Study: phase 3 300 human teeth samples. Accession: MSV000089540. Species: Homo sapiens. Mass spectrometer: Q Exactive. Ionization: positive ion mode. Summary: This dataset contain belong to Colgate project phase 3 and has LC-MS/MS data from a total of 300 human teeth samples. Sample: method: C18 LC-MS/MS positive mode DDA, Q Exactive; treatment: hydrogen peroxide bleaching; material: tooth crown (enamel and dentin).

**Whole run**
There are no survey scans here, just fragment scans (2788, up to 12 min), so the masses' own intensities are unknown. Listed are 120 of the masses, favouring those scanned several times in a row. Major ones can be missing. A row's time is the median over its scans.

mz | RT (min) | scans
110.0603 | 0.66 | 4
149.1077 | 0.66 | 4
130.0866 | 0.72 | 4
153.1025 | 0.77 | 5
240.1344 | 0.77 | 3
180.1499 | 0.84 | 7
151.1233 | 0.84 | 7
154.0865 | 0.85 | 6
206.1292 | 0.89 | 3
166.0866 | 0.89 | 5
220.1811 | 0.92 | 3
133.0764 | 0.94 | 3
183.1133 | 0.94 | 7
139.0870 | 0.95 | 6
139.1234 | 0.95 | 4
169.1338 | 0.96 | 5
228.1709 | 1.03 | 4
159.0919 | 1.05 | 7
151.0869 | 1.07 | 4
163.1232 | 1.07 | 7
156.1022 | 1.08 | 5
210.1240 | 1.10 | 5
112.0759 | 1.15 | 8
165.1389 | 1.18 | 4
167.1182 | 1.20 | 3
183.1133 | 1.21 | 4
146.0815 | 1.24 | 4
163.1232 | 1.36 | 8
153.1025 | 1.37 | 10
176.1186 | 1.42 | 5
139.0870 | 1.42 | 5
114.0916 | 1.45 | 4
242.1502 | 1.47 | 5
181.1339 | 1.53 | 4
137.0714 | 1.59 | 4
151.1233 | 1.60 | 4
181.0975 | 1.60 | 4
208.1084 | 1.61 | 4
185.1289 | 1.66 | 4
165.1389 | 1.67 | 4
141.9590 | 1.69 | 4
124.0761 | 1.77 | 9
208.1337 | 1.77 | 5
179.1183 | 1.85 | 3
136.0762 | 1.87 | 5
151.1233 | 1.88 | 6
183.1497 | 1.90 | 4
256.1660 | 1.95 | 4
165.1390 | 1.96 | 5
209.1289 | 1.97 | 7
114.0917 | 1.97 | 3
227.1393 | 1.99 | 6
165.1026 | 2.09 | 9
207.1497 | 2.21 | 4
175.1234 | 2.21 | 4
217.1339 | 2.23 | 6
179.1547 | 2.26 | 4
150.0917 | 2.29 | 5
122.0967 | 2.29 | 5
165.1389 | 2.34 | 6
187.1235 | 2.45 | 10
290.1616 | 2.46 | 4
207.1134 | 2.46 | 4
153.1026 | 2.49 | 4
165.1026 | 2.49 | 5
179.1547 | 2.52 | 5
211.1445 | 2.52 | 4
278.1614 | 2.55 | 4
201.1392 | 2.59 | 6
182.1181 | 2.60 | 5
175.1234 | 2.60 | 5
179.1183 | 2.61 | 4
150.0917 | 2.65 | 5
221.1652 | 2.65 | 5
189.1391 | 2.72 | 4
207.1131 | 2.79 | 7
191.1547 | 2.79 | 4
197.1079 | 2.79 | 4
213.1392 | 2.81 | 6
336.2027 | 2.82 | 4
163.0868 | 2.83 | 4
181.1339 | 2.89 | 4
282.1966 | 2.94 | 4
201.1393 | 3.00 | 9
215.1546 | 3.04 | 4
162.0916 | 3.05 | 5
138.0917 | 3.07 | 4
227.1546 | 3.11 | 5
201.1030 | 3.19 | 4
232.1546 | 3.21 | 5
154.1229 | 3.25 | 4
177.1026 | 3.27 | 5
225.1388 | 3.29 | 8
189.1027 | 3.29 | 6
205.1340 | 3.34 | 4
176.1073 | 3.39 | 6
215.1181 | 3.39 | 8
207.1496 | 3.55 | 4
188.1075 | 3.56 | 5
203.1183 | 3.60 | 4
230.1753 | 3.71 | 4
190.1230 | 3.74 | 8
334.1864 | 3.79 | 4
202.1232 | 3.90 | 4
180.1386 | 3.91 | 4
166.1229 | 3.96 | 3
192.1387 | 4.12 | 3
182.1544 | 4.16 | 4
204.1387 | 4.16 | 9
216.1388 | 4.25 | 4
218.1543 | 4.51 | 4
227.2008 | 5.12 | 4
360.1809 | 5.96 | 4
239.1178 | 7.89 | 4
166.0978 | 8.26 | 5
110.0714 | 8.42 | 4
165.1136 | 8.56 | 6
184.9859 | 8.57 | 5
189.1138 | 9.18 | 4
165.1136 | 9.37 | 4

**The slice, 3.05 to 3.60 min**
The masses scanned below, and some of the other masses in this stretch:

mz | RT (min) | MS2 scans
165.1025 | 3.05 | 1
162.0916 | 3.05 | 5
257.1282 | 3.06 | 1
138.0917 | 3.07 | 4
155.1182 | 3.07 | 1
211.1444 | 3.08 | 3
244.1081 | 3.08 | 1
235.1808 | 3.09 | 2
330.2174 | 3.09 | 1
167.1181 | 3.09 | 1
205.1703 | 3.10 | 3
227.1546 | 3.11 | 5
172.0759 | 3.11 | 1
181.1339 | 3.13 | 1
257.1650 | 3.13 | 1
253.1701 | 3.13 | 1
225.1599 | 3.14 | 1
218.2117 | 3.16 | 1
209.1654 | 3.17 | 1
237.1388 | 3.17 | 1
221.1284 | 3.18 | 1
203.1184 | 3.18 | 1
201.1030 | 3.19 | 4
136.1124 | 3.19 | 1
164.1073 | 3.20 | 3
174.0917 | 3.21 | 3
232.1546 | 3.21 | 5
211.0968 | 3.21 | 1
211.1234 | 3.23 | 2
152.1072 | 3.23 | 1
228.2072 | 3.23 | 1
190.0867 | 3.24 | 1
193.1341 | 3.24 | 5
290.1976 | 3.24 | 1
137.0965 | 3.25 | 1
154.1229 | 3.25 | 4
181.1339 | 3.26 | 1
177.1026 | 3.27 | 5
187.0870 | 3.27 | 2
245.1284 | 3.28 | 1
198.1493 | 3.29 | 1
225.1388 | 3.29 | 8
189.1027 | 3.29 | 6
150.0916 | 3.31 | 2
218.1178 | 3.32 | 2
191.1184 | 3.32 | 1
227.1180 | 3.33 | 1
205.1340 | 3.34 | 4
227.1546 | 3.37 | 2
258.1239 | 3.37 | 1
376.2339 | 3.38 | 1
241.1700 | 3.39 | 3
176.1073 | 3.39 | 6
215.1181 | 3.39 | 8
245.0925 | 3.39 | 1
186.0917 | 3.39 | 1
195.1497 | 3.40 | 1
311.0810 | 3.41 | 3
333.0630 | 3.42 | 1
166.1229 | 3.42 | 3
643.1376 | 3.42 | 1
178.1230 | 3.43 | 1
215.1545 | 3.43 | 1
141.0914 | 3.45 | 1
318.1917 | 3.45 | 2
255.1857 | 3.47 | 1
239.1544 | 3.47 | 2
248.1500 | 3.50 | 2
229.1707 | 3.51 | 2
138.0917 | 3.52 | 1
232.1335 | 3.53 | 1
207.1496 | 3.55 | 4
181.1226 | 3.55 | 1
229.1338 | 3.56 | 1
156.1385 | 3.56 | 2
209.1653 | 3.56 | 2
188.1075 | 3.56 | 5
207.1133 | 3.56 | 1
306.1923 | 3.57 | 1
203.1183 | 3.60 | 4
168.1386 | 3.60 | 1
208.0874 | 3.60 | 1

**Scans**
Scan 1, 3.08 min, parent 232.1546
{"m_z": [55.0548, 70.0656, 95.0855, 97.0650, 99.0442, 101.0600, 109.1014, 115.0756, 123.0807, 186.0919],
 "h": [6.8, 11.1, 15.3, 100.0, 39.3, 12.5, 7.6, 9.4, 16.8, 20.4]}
C11H22NO4+; most likely C11H18O4 as [M+NH4]+. No structure assigned. Estimated probability 0.94.
Peak formulas, by exact mass:
55.0548 C4H7+ (loss of C7H15NO4)
95.0855 C7H11+ (loss of C4H11NO4)
97.0650 C6H9O+ (loss of C5H13NO3)
99.0442 C5H7O2+ (loss of C6H15NO2)
101.0600 C5H9O2+ (loss of C6H13NO2)
109.1014 C8H13+ (loss of C3H9NO4)
115.0756 C6H11O2+ (loss of C5H11NO2)
123.0807 C8H11O+

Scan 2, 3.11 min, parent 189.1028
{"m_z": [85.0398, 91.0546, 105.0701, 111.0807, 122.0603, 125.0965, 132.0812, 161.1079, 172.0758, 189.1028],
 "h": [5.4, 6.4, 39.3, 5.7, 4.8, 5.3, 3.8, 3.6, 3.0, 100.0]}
Ion formula C11H13N2O+; adduct and structure open. Estimated probability 0.96.
Peak formulas, by exact mass:
85.0398 C3H5N2O+ (loss of C8H8)
91.0546 C7H7+ (loss of C4H6N2O)
105.0701 C8H9+ (loss of C3H4N2O)
111.0807 C7H11O+ (loss of C4H2N2)
122.0603 C7H8NO+ (loss of C4H5N)
132.0812 C9H10N+ (loss of C2H3NO)
161.1079 C10H13N2+ (loss of CO)
172.0758 C11H10NO+ (loss of NH3)
189.1028 C11H13N2O+ (precursor)

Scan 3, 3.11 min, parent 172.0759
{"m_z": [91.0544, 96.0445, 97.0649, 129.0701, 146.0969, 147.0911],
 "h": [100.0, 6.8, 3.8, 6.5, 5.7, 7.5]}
Ion formula C11H10NO+; adduct and structure open. Estimated probability 0.99.
Peak formulas, by exact mass:
91.0544 C7H7+ (loss of C4H3NO)
96.0445 C5H6NO+ (loss of C6H4)
129.0701 C10H9+ (loss of HNCO)

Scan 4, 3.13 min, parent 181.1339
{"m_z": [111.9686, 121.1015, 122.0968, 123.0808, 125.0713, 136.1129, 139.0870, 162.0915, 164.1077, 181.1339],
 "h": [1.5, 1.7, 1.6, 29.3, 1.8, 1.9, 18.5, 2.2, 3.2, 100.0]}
Ion formula C10H17N2O+; adduct and structure open. Estimated probability 1.00.
Peak formulas, by exact mass:
121.1015 C9H13+ (loss of CH4N2O)
122.0968 C8H12N+ (loss of C2H5NO)
123.0808 C8H11O+ (loss of C2H6N2)
125.0713 C6H9N2O+ (loss of C4H8)
136.1129 C9H14N+ (loss of CH3NO)
139.0870 C7H11N2O+ (loss of C3H6)
164.1077 C10H14NO+ (loss of NH3)
181.1339 C10H17N2O+ (precursor)

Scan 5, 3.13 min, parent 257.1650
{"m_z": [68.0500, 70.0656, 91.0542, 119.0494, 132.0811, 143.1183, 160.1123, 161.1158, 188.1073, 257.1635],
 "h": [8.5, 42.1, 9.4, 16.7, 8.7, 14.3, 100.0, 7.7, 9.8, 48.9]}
Ion formula C16H21N2O+; adduct and structure open. Estimated probability 1.00.
Peak formulas, by exact mass:
68.0500 C4H6N+ (loss of C12H15NO)
70.0656 C4H8N+ (loss of C12H13NO)
91.0542 C7H7+ (loss of C9H14N2O)
119.0494 C8H7O+ (loss of C8H14N2)
132.0811 C9H10N+ (loss of C7H11NO)
143.1183 C7H15N2O+ (loss of C9H6)
160.1123 C11H14N+ (loss of C5H7NO)
188.1073 C12H14NO+ (loss of C4H7N)
257.1635 C16H21N2O+ (precursor)

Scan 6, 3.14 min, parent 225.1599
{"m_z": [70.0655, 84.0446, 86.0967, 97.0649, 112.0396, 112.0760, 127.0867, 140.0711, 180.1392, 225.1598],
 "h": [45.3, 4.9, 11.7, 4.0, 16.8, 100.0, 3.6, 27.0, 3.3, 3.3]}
Ion formula C12H21N2O2+; adduct and structure open. Estimated probability 0.99.
Peak formulas, by exact mass:
70.0655 C4H8N+ (loss of C8H13NO2)
84.0446 C4H6NO+ (loss of C8H15NO)
86.0967 C5H12N+ (loss of C7H9NO2)
97.0649 C6H9O+ (loss of C6H12N2O)
112.0396 C5H6NO2+ (loss of C7H15N)
112.0760 C6H10NO+ (loss of C6H11NO)
140.0711 C7H10NO2+ (loss of C5H11N)
225.1598 C12H21N2O2+ (precursor)

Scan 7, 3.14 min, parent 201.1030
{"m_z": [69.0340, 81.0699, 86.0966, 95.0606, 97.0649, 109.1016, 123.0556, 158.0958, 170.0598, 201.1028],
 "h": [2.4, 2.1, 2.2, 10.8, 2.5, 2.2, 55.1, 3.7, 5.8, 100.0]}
C12H13N2O+; most likely C12H12N2O as [M+H]+. No structure assigned. Estimated probability 0.84.
Peak formulas, by exact mass:
69.0340 C4H5O+ (loss of C8H8N2)
95.0606 C5H7N2+ (loss of C7H6O)
123.0556 C6H7N2O+ (loss of C6H6)
158.0958 C11H12N+ (loss of HNCO)
170.0598 C11H8NO+ (loss of CH5N)
201.1028 C12H13N2O+ (precursor)

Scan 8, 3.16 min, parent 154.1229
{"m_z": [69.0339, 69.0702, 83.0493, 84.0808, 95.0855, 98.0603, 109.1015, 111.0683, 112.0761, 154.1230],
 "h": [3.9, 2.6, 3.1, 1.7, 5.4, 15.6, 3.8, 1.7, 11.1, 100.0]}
Ion formula C9H16NO+; adduct and structure open. Estimated probability 1.00.
Peak formulas, by exact mass:
69.0339 C4H5O+ (loss of C5H11N)
69.0702 C5H9+ (loss of C4H7NO)
83.0493 C5H7O+ (loss of C4H9N)
84.0808 C5H10N+ (loss of C4H6O)
95.0855 C7H11+ (loss of C2H5NO)
98.0603 C5H8NO+ (loss of C4H8)
109.1015 C8H13+ (loss of CH3NO)
112.0761 C6H10NO+ (loss of C3H6)
154.1230 C9H16NO+ (precursor)

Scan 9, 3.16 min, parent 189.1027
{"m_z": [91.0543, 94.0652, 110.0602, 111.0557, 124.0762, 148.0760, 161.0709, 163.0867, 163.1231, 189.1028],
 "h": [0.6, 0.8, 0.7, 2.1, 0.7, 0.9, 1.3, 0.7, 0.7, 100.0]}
Ion formula C11H13N2O+; adduct and structure open. Estimated probability 0.96.
Peak formulas, by exact mass:
91.0543 C7H7+ (loss of C4H6N2O)
94.0652 C6H8N+ (loss of C5H5NO)
110.0602 C6H8NO+ (loss of C5H5N)
111.0557 C5H7N2O+ (loss of C6H6)
124.0762 C7H10NO+ (loss of C4H3N)
148.0760 C9H10NO+ (loss of C2H3N)
161.0709 C9H9N2O+ (loss of C2H4)
163.0867 C9H11N2O+ (loss of C2H2)
189.1028 C11H13N2O+ (precursor)

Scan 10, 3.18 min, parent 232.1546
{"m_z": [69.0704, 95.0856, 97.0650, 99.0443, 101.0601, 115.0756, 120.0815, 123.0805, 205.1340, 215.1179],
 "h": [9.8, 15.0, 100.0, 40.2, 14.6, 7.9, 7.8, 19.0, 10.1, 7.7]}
C11H22NO4+; most likely C11H18O4 as [M+NH4]+. No structure assigned. Estimated probability 0.93.
Peak formulas, by exact mass:
69.0704 C5H9+ (loss of C6H13NO4)
95.0856 C7H11+ (loss of C4H11NO4)
97.0650 C6H9O+ (loss of C5H13NO3)
99.0443 C5H7O2+ (loss of C6H15NO2)
101.0601 C5H9O2+ (loss of C6H13NO2)
115.0756 C6H11O2+ (loss of C5H11NO2)
123.0805 C8H11O+

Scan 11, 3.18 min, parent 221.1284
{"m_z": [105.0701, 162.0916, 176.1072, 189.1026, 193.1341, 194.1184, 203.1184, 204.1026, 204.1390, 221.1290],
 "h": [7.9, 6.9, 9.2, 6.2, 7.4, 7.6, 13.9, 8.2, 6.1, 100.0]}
Ion formula C12H17N2O2+; adduct and structure open. Estimated probability 0.99.
Peak formulas, by exact mass:
105.0701 C8H9+ (loss of C4H8N2O2)
162.0916 C10H12NO+ (loss of C2H5NO)
176.1072 C11H14NO+ (loss of CH3NO)
189.1026 C11H13N2O+ (loss of CH4O)
193.1341 C11H17N2O+ (loss of CO)
194.1184 C11H16NO2+ (loss of HCN)
203.1184 C12H15N2O+ (loss of H2O)
204.1026 C12H14NO2+ (loss of NH3)
221.1290 C12H17N2O2+ (precursor)

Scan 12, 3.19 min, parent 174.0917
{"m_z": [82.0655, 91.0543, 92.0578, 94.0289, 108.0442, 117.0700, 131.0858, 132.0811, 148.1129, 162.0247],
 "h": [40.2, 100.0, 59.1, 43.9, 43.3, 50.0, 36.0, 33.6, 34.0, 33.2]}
Ion formula C11H12NO+; adduct and structure open. Estimated probability 0.97.
Peak formulas, by exact mass:
82.0655 C5H8N+ (loss of C6H4O)
91.0543 C7H7+ (loss of C4H5NO)
94.0289 C5H4NO+ (loss of C6H8)
108.0442 C6H6NO+ (loss of C5H6)
117.0700 C9H9+ (loss of C2H3NO)
131.0858 C10H11+ (loss of HNCO)
132.0811 C9H10N+ (loss of C2H2O)

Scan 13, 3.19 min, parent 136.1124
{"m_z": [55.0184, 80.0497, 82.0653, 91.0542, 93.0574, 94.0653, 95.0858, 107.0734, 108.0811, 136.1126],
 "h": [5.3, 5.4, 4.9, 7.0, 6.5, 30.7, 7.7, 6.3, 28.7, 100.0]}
Ion formula C9H14N+; adduct and structure open. Estimated probability 1.00.
Peak formulas, by exact mass:
80.0497 C5H6N+ (loss of C4H8)
82.0653 C5H8N+ (loss of C4H6)
91.0542 C7H7+ (loss of C2H7N)
93.0574 C6H7N+•
94.0653 C6H8N+ (loss of C3H6)
95.0858 C7H11+ (loss of C2H3N)
107.0734 C7H9N+•
108.0811 C7H10N+ (loss of C2H4)
136.1126 C9H14N+ (precursor)

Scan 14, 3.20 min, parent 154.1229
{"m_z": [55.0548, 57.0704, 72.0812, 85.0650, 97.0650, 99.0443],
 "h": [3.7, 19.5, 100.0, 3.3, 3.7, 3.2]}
Ion formula C9H16NO+; adduct and structure open. Estimated probability 0.99.
Peak formulas, by exact mass:
57.0704 C4H9+ (loss of C5H7NO)
72.0812 C4H10N+ (loss of C5H6O)

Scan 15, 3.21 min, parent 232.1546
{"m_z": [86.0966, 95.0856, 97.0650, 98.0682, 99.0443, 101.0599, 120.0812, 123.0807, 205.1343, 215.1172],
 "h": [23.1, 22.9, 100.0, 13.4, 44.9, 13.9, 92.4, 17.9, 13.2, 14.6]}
Ion formula C11H22NO4+; adduct and structure open. Estimated probability 1.00.
Peak formulas, by exact mass:
95.0856 C7H11+ (loss of C4H11NO4)
97.0650 C6H9O+ (loss of C5H13NO3)
99.0443 C5H7O2+ (loss of C6H15NO2)
101.0599 C5H9O2+ (loss of C6H13NO2)
123.0807 C8H11O+

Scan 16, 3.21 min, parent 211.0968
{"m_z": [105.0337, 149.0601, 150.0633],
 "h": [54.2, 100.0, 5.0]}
[M+H]+ of C11H14O4, probably 2-(2-Hydroxyethoxy)ethyl benzoate, O=C(OCCOCCO)c1ccccc1. Estimated probability 0.76.
Peak formulas, by exact mass:
105.0337 C7H5O+ benzoyl
149.0601 C9H9O2+ (loss of C2H6O2)
Possible structures for C11H14O4 [M+H]+ (probability):
2-(2-Hydroxyethoxy)ethyl benzoate, O=C(OCCOCCO)c1ccccc1 (0.76)
none of these (0.24)

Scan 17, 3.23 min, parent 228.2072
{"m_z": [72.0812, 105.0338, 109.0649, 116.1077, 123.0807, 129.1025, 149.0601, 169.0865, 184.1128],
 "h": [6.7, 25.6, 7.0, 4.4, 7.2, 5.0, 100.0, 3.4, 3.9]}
Ion formula probably C12H26N3O+. A better scan would help confirm this.

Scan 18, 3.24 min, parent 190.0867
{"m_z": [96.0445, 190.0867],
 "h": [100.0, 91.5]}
Ion formula C11H12NO2+; adduct and structure open. Estimated probability 0.97.
Peak formulas, by exact mass:
96.0445 C5H6NO+ (loss of C6H6O)
190.0867 C11H12NO2+ (precursor)

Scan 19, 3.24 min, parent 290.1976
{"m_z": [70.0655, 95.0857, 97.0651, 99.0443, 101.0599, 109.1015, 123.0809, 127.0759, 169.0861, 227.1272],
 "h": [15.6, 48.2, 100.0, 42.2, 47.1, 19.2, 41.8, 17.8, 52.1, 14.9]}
C14H28NO5+; most likely C14H24O5 as [M+NH4]+. No structure assigned. Estimated probability 0.87.
Peak formulas, by exact mass:
95.0857 C7H11+ (loss of C7H17NO5)
97.0651 C6H9O+ (loss of C8H19NO4)
99.0443 C5H7O2+ (loss of C9H21NO3)
101.0599 C5H9O2+ (loss of C9H19NO3)
109.1015 C8H13+ (loss of C6H15NO5)
123.0809 C8H11O+
127.0759 C7H11O2+ (loss of C7H17NO3)

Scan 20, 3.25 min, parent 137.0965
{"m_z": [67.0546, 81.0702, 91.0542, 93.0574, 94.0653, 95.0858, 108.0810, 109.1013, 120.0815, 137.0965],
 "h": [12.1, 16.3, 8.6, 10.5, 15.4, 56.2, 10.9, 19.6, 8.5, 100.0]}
Losses from the precursor: CO to 109.1013, C2H2O to 95.0858, C2H6O to 91.0542. Formula candidates: C9H13O+, score 0.54. If C9H13O+: fragment formulas: 109.1013 C8H13+, 95.0858 C7H11+, 91.0542 C7H7+, 81.0702 C6H9+, 67.0546 C5H7+. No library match.

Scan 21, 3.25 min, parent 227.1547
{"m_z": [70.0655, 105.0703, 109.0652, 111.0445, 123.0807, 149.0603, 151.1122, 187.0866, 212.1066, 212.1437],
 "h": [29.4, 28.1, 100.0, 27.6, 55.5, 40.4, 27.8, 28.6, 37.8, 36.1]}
Ion formula probably C15H19N2+. A better scan would help confirm this. Some main peaks are unassigned, so the spectrum may be mixed.

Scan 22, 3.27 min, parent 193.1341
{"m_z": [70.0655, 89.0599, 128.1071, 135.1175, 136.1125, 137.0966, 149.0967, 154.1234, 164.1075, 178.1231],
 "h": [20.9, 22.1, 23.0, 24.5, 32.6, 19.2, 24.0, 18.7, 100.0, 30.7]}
Ion formula probably C11H17N2O+. Estimated probability 0.56.
Peak formulas, by exact mass:
70.0655 C4H8N+ (loss of C7H9NO)
128.1071 C7H14NO+ (loss of C4H3N)
135.1175 C10H15+ (loss of CH2N2O)
136.1125 C9H14N+ (loss of C2H3NO)
137.0966 C9H13O+ (loss of C2H4N2)
149.0967 C10H13O+ (loss of CH4N2)
154.1234 C9H16NO+ (loss of C2HN)
164.1075 C10H14NO+ (loss of CH3N)

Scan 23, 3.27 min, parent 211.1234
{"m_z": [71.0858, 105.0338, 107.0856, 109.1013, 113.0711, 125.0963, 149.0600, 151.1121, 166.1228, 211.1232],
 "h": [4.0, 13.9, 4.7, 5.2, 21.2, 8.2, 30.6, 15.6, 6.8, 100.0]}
Ion formula probably C14H15N2+. This spectrum alone may not be enough to confirm it.

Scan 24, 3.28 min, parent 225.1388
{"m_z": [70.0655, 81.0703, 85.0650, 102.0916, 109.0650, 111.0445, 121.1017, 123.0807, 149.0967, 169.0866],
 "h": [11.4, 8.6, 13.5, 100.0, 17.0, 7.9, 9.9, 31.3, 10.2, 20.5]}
Ion formula probably C15H17N2+. Possibly formed in the source. Some main peaks are unassigned, so the spectrum may be mixed.

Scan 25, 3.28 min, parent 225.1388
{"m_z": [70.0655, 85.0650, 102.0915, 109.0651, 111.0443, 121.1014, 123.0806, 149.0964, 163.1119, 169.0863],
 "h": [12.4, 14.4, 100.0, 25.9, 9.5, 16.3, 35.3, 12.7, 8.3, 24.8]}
Ion formula probably C15H17N2+. Possibly formed in the source. Some main peaks are unassigned, so the spectrum may be mixed.

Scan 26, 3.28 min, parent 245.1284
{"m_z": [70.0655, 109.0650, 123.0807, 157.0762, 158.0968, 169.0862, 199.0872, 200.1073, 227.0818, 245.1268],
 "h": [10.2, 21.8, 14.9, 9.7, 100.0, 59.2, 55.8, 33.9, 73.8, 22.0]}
Ion formula probably C14H17N2O2+. Another ion of the same compound would help confirm this. Estimated probability 0.77.
Peak formulas, by exact mass:
70.0655 C4H8N+ (loss of C10H9NO2)
109.0650 C7H9O+ (loss of C7H8N2O)
123.0807 C8H11O+ (loss of C6H6N2O)
157.0762 C10H9N2+ (loss of C4H8O2)
158.0968 C11H12N+ (loss of C3H5NO2)
199.0872 C12H11N2O+ (loss of C2H6O)
200.1073 C13H14NO+ (loss of CH3NO)
245.1268 C14H17N2O2+ (precursor)

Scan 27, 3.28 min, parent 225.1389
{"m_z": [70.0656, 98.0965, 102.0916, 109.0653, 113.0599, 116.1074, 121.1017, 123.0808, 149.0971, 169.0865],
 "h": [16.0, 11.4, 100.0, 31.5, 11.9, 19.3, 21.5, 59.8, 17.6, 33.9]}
Ion formula probably C15H17N2+. Possibly formed in the source. Some main peaks are unassigned, so the spectrum may be mixed.

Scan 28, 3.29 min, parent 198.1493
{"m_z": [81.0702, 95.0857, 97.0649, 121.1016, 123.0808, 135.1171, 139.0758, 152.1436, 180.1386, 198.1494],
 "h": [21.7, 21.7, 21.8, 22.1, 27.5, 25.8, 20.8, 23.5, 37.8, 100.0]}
Ion formula C11H20NO2+; adduct and structure open. Estimated probability 0.94.
Peak formulas, by exact mass:
81.0702 C6H9+ (loss of C5H11NO2)
95.0857 C7H11+ (loss of C4H9NO2)
97.0649 C6H9O+ (loss of C5H11NO)
121.1016 C9H13+ (loss of C2H7NO2)
123.0808 C8H11O+ (loss of C3H9NO)
135.1171 C10H15+ (loss of CH5NO2)
139.0758 C8H11O2+ (loss of C3H9N)
152.1436 C10H18N+ (loss of CH2O2)
180.1386 C11H18NO+ (loss of H2O)
198.1494 C11H20NO2+ (precursor)

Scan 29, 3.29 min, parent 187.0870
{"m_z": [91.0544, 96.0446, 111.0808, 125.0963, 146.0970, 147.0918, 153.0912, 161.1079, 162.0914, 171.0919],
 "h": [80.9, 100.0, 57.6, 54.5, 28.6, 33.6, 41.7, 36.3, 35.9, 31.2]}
Ion formula probably C11H11N2O+. A better scan would help confirm this.

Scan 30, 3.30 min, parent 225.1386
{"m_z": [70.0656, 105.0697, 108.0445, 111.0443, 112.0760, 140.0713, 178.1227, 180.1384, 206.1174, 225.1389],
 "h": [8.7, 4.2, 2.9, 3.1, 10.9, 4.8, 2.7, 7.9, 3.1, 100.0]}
Ion formula probably C15H17N2+. Possibly formed in the source.

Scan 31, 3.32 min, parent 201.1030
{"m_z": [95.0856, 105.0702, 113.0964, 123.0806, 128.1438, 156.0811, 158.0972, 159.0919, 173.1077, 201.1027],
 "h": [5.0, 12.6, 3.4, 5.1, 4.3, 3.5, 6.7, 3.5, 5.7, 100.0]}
Ion formula probably C12H13N2O+. Estimated probability 0.54.
Peak formulas, by exact mass:
105.0702 C8H9+ (loss of C4H4N2O)
123.0806 C8H11O+ (loss of C4H2N2)
156.0811 C11H10N+ (loss of CH3NO)
158.0972 C11H12N+ (loss of HNCO)
159.0919 C10H11N2+ (loss of C2H2O)
173.1077 C11H13N2+ (loss of CO)
201.1027 C12H13N2O+ (precursor)

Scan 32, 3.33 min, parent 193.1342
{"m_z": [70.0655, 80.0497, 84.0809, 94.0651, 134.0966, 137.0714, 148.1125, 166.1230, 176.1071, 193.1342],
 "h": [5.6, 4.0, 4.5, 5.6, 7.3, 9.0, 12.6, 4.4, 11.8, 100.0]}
Ion formula probably C11H17N2O+. Estimated probability 0.88.
Peak formulas, by exact mass:
70.0655 C4H8N+ (loss of C7H9NO)
80.0497 C5H6N+ (loss of C6H11NO)
84.0809 C5H10N+ (loss of C6H7NO)
94.0651 C6H8N+ (loss of C5H9NO)
134.0966 C9H12N+ (loss of C2H5NO)
137.0714 C7H9N2O+ (loss of C4H8)
148.1125 C10H14N+ (loss of CH3NO)
166.1230 C10H16NO+ (loss of HCN)
176.1071 C11H14NO+ (loss of NH3)
193.1342 C11H17N2O+ (precursor)

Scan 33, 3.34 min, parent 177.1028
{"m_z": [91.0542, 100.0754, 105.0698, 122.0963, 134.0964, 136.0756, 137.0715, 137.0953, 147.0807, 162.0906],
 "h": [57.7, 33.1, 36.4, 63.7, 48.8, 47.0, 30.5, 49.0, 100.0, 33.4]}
Ion formula probably C10H13N2O+. Estimated probability 0.62.
Peak formulas, by exact mass:
91.0542 C7H7+ (loss of C3H6N2O)
100.0754 C5H10NO+ (loss of C5H3N)
105.0698 C8H9+ (loss of C2H4N2O)
122.0963 C8H12N+ (loss of C2HNO)
134.0964 C9H12N+ (loss of HNCO)
136.0756 C8H10NO+ (loss of C2H3N)
137.0715 C7H9N2O+ (loss of C3H4)

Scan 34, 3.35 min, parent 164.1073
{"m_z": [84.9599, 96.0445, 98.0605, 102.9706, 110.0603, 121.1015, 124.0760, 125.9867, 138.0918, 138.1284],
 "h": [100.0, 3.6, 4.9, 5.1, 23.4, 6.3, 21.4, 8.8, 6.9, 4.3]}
Ion formula C10H14NO+; adduct and structure open. A better scan would help confirm this. Some main peaks are unassigned, so the spectrum may be mixed.

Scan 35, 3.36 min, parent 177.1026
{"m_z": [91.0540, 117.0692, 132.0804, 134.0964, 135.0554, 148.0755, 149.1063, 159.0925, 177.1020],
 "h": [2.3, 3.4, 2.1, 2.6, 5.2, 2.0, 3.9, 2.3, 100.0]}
C10H13N2O+; most likely C10H12N2O as [M+H]+. No structure assigned. Estimated probability 0.85.
Peak formulas, by exact mass:
91.0540 C7H7+ (loss of C3H6N2O)
117.0692 C9H9+ (loss of CH4N2O)
132.0804 C9H10N+ (loss of CH3NO)
134.0964 C9H12N+ (loss of HNCO)
135.0554 C7H7N2O+ (loss of C3H6)
148.0755 C9H10NO+ (loss of CH3N)
159.0925 C10H11N2+ (loss of H2O)
177.1020 C10H13N2O+ (precursor)

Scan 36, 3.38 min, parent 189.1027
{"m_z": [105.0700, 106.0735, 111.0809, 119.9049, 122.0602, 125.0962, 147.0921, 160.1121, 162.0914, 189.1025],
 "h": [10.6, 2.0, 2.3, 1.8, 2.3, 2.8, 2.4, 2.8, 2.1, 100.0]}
Ion formula C11H13N2O+; adduct and structure open. A better scan would help confirm this. Estimated probability 0.94.
Peak formulas, by exact mass:
105.0700 C8H9+ (loss of C3H4N2O)
111.0809 C7H11O+ (loss of C4H2N2)
122.0602 C7H8NO+ (loss of C4H5N)
147.0921 C9H11N2+ (loss of C2H2O)
162.0914 C10H12NO+ (loss of HCN)
189.1025 C11H13N2O+ (precursor)

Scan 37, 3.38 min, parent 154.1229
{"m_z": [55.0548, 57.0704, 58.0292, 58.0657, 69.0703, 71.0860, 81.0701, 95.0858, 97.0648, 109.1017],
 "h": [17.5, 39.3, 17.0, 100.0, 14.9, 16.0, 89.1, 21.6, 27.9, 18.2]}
C9H16NO+; most likely C9H15NO as [M+H]+. No structure assigned. Estimated probability 0.77.
Peak formulas, by exact mass:
55.0548 C4H7+ (loss of C5H9NO)
57.0704 C4H9+ (loss of C5H7NO)
58.0292 C2H4NO+ (loss of C7H12)
58.0657 C3H8N+ (loss of C6H8O)
69.0703 C5H9+ (loss of C4H7NO)
71.0860 C5H11+ (loss of C4H5NO)
81.0701 C6H9+ (loss of C3H7NO)
95.0858 C7H11+ (loss of C2H5NO)
97.0648 C6H9O+ (loss of C3H7N)
109.1017 C8H13+ (loss of CH3NO)

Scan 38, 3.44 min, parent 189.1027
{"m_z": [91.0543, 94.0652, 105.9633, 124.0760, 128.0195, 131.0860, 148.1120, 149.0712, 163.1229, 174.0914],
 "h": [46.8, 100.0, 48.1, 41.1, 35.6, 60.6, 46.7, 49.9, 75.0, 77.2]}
C11H13N2O+; most likely C11H12N2O as [M+H]+. No structure assigned. A better scan would help confirm this. Estimated probability 0.71.
Peak formulas, by exact mass:
91.0543 C7H7+ (loss of C4H6N2O)
94.0652 C6H8N+ (loss of C5H5NO)
124.0760 C7H10NO+ (loss of C4H3N)
131.0860 C10H11+ (loss of CH2N2O)
149.0712 C8H9N2O+ (loss of C3H4)

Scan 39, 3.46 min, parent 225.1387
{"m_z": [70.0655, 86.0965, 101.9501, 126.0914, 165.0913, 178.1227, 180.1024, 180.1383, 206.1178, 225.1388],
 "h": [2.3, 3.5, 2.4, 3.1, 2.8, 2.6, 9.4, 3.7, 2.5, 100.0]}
By mass alone: 86.0965 C5H12N+. No formula scored well. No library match.

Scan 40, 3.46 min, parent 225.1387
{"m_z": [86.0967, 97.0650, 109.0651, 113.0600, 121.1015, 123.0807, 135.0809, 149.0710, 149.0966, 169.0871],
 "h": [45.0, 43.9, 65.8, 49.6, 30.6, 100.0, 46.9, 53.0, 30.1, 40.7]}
By mass alone: 86.0967 C5H12N+. No formula scored well. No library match.

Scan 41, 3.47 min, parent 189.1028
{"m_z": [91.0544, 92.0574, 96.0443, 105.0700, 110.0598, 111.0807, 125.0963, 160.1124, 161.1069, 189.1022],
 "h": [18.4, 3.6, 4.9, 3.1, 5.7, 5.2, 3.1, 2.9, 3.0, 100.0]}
Ion formula C11H13N2O+; adduct and structure open. A better scan would help confirm this. Estimated probability 0.92.
Peak formulas, by exact mass:
91.0544 C7H7+ (loss of C4H6N2O)
96.0443 C5H6NO+ (loss of C6H7N)
105.0700 C8H9+ (loss of C3H4N2O)
110.0598 C6H8NO+ (loss of C5H5N)
111.0807 C7H11O+ (loss of C4H2N2)
161.1069 C10H13N2+ (loss of CO)
189.1022 C11H13N2O+ (precursor)

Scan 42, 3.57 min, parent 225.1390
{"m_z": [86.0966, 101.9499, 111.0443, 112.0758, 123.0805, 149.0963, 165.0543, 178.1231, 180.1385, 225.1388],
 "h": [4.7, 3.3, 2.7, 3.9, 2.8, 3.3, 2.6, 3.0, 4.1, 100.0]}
By mass alone: 86.0966 C5H12N+. No formula scored well. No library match.

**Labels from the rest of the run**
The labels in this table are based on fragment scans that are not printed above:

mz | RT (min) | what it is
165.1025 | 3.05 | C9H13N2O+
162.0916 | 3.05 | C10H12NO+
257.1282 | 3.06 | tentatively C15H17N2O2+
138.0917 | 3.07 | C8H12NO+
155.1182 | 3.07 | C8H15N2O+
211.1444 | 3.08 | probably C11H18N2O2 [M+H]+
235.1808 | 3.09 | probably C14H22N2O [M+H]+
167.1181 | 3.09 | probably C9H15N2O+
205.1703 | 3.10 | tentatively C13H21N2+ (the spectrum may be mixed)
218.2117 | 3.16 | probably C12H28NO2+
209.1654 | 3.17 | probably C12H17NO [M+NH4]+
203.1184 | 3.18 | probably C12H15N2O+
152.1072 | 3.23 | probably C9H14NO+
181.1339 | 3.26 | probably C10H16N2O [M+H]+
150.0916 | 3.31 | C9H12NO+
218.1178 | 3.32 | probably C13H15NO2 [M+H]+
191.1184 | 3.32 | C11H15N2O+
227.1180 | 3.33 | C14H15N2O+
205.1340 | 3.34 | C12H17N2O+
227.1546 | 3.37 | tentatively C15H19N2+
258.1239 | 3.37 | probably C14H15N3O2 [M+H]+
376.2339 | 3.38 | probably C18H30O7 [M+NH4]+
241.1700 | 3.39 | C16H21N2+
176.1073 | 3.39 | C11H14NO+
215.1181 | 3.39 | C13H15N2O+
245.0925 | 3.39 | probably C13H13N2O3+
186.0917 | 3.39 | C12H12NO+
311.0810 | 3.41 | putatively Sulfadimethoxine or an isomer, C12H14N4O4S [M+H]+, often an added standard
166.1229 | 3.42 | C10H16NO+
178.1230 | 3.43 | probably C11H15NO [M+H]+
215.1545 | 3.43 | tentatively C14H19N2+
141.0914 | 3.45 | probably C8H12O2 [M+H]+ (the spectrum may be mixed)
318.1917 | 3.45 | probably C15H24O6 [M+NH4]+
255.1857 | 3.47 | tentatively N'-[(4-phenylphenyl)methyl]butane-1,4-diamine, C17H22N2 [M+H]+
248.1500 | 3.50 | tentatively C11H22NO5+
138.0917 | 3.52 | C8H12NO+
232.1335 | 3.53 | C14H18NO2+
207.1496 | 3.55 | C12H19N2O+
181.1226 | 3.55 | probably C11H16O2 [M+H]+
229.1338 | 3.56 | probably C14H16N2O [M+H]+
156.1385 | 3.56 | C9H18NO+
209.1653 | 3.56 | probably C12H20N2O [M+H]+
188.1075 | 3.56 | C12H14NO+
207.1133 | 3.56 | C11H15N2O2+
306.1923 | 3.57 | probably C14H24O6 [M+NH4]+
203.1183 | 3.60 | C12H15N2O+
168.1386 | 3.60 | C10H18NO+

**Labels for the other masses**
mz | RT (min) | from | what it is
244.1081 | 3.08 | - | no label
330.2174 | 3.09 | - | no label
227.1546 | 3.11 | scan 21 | tentatively C15H19N2+ (the spectrum may be mixed)
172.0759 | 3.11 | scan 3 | C11H10NO+
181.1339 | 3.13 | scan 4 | C10H17N2O+
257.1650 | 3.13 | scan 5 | C16H21N2O+
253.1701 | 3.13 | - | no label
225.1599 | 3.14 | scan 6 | C12H21N2O2+
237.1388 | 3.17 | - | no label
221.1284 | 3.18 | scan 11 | C12H17N2O2+
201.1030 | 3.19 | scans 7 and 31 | probably C12H12N2O [M+H]+
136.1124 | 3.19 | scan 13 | C9H14N+
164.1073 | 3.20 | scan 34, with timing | probably [M+H-NH3]+ of the molecule that gives 181.1339 (C10H16N2O)
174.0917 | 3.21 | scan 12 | C11H12NO+
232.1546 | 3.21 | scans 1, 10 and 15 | probably C11H18O4 [M+NH4]+
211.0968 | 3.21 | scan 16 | likely 2-(2-Hydroxyethoxy)ethyl benzoate, C11H14O4 [M+H]+, usually a lab contaminant
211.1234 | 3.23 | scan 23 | tentatively C14H15N2+
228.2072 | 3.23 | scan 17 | tentatively C12H26N3O+
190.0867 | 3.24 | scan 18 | C11H12NO2+
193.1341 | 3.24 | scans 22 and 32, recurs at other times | tentatively C11H17N2O+ (perhaps background, or a peak's tail)
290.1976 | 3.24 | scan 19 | probably C14H24O5 [M+NH4]+
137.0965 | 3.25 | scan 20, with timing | probably [M+H-NH3]+ of the molecule that gives 154.1229 (C9H15NO)
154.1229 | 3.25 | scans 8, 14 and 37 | probably C9H15NO [M+H]+
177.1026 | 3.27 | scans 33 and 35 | probably C10H12N2O [M+H]+
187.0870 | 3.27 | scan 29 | tentatively C11H11N2O+
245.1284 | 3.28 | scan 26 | tentatively C14H17N2O2+
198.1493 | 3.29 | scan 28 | C11H20NO2+
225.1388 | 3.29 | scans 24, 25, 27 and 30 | tentatively C15H17N2+ (the spectrum may be mixed)
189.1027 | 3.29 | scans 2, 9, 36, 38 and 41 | probably C11H12N2O [M+H]+
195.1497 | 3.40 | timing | probably [M+NH4]+ of the molecule that gives 178.1230 (C11H15NO)
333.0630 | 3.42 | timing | probably [M+Na]+ of the molecule that gives 311.0810 (putatively Sulfadimethoxine or an isomer), often an added standard
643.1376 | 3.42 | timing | probably [2M+Na]+ of the molecule that gives 311.0810 (putatively Sulfadimethoxine or an isomer), often an added standard
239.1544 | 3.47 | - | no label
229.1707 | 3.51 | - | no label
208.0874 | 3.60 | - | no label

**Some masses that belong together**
- At 3.25 min, 2 masses probably come from one molecule, C9H15NO: 154.1229 [M+H]+ and 137.0965 [M+H-NH3]+.
- At 3.26 min, 2 masses probably come from one molecule, C10H16N2O: 181.1339 [M+H]+ and 164.1073 [M+H-NH3]+.
- At 3.41 min, 3 masses probably come from one molecule, putatively Sulfadimethoxine or an isomer (C12H14N4O4S), often an added standard: 311.0810 [M+H]+, 333.0630 [M+Na]+ and 643.1376 [2M+Na]+.
- At 3.43 min, 2 masses probably come from one molecule, C11H15NO: 178.1230 [M+H]+ and 195.1497 [M+NH4]+.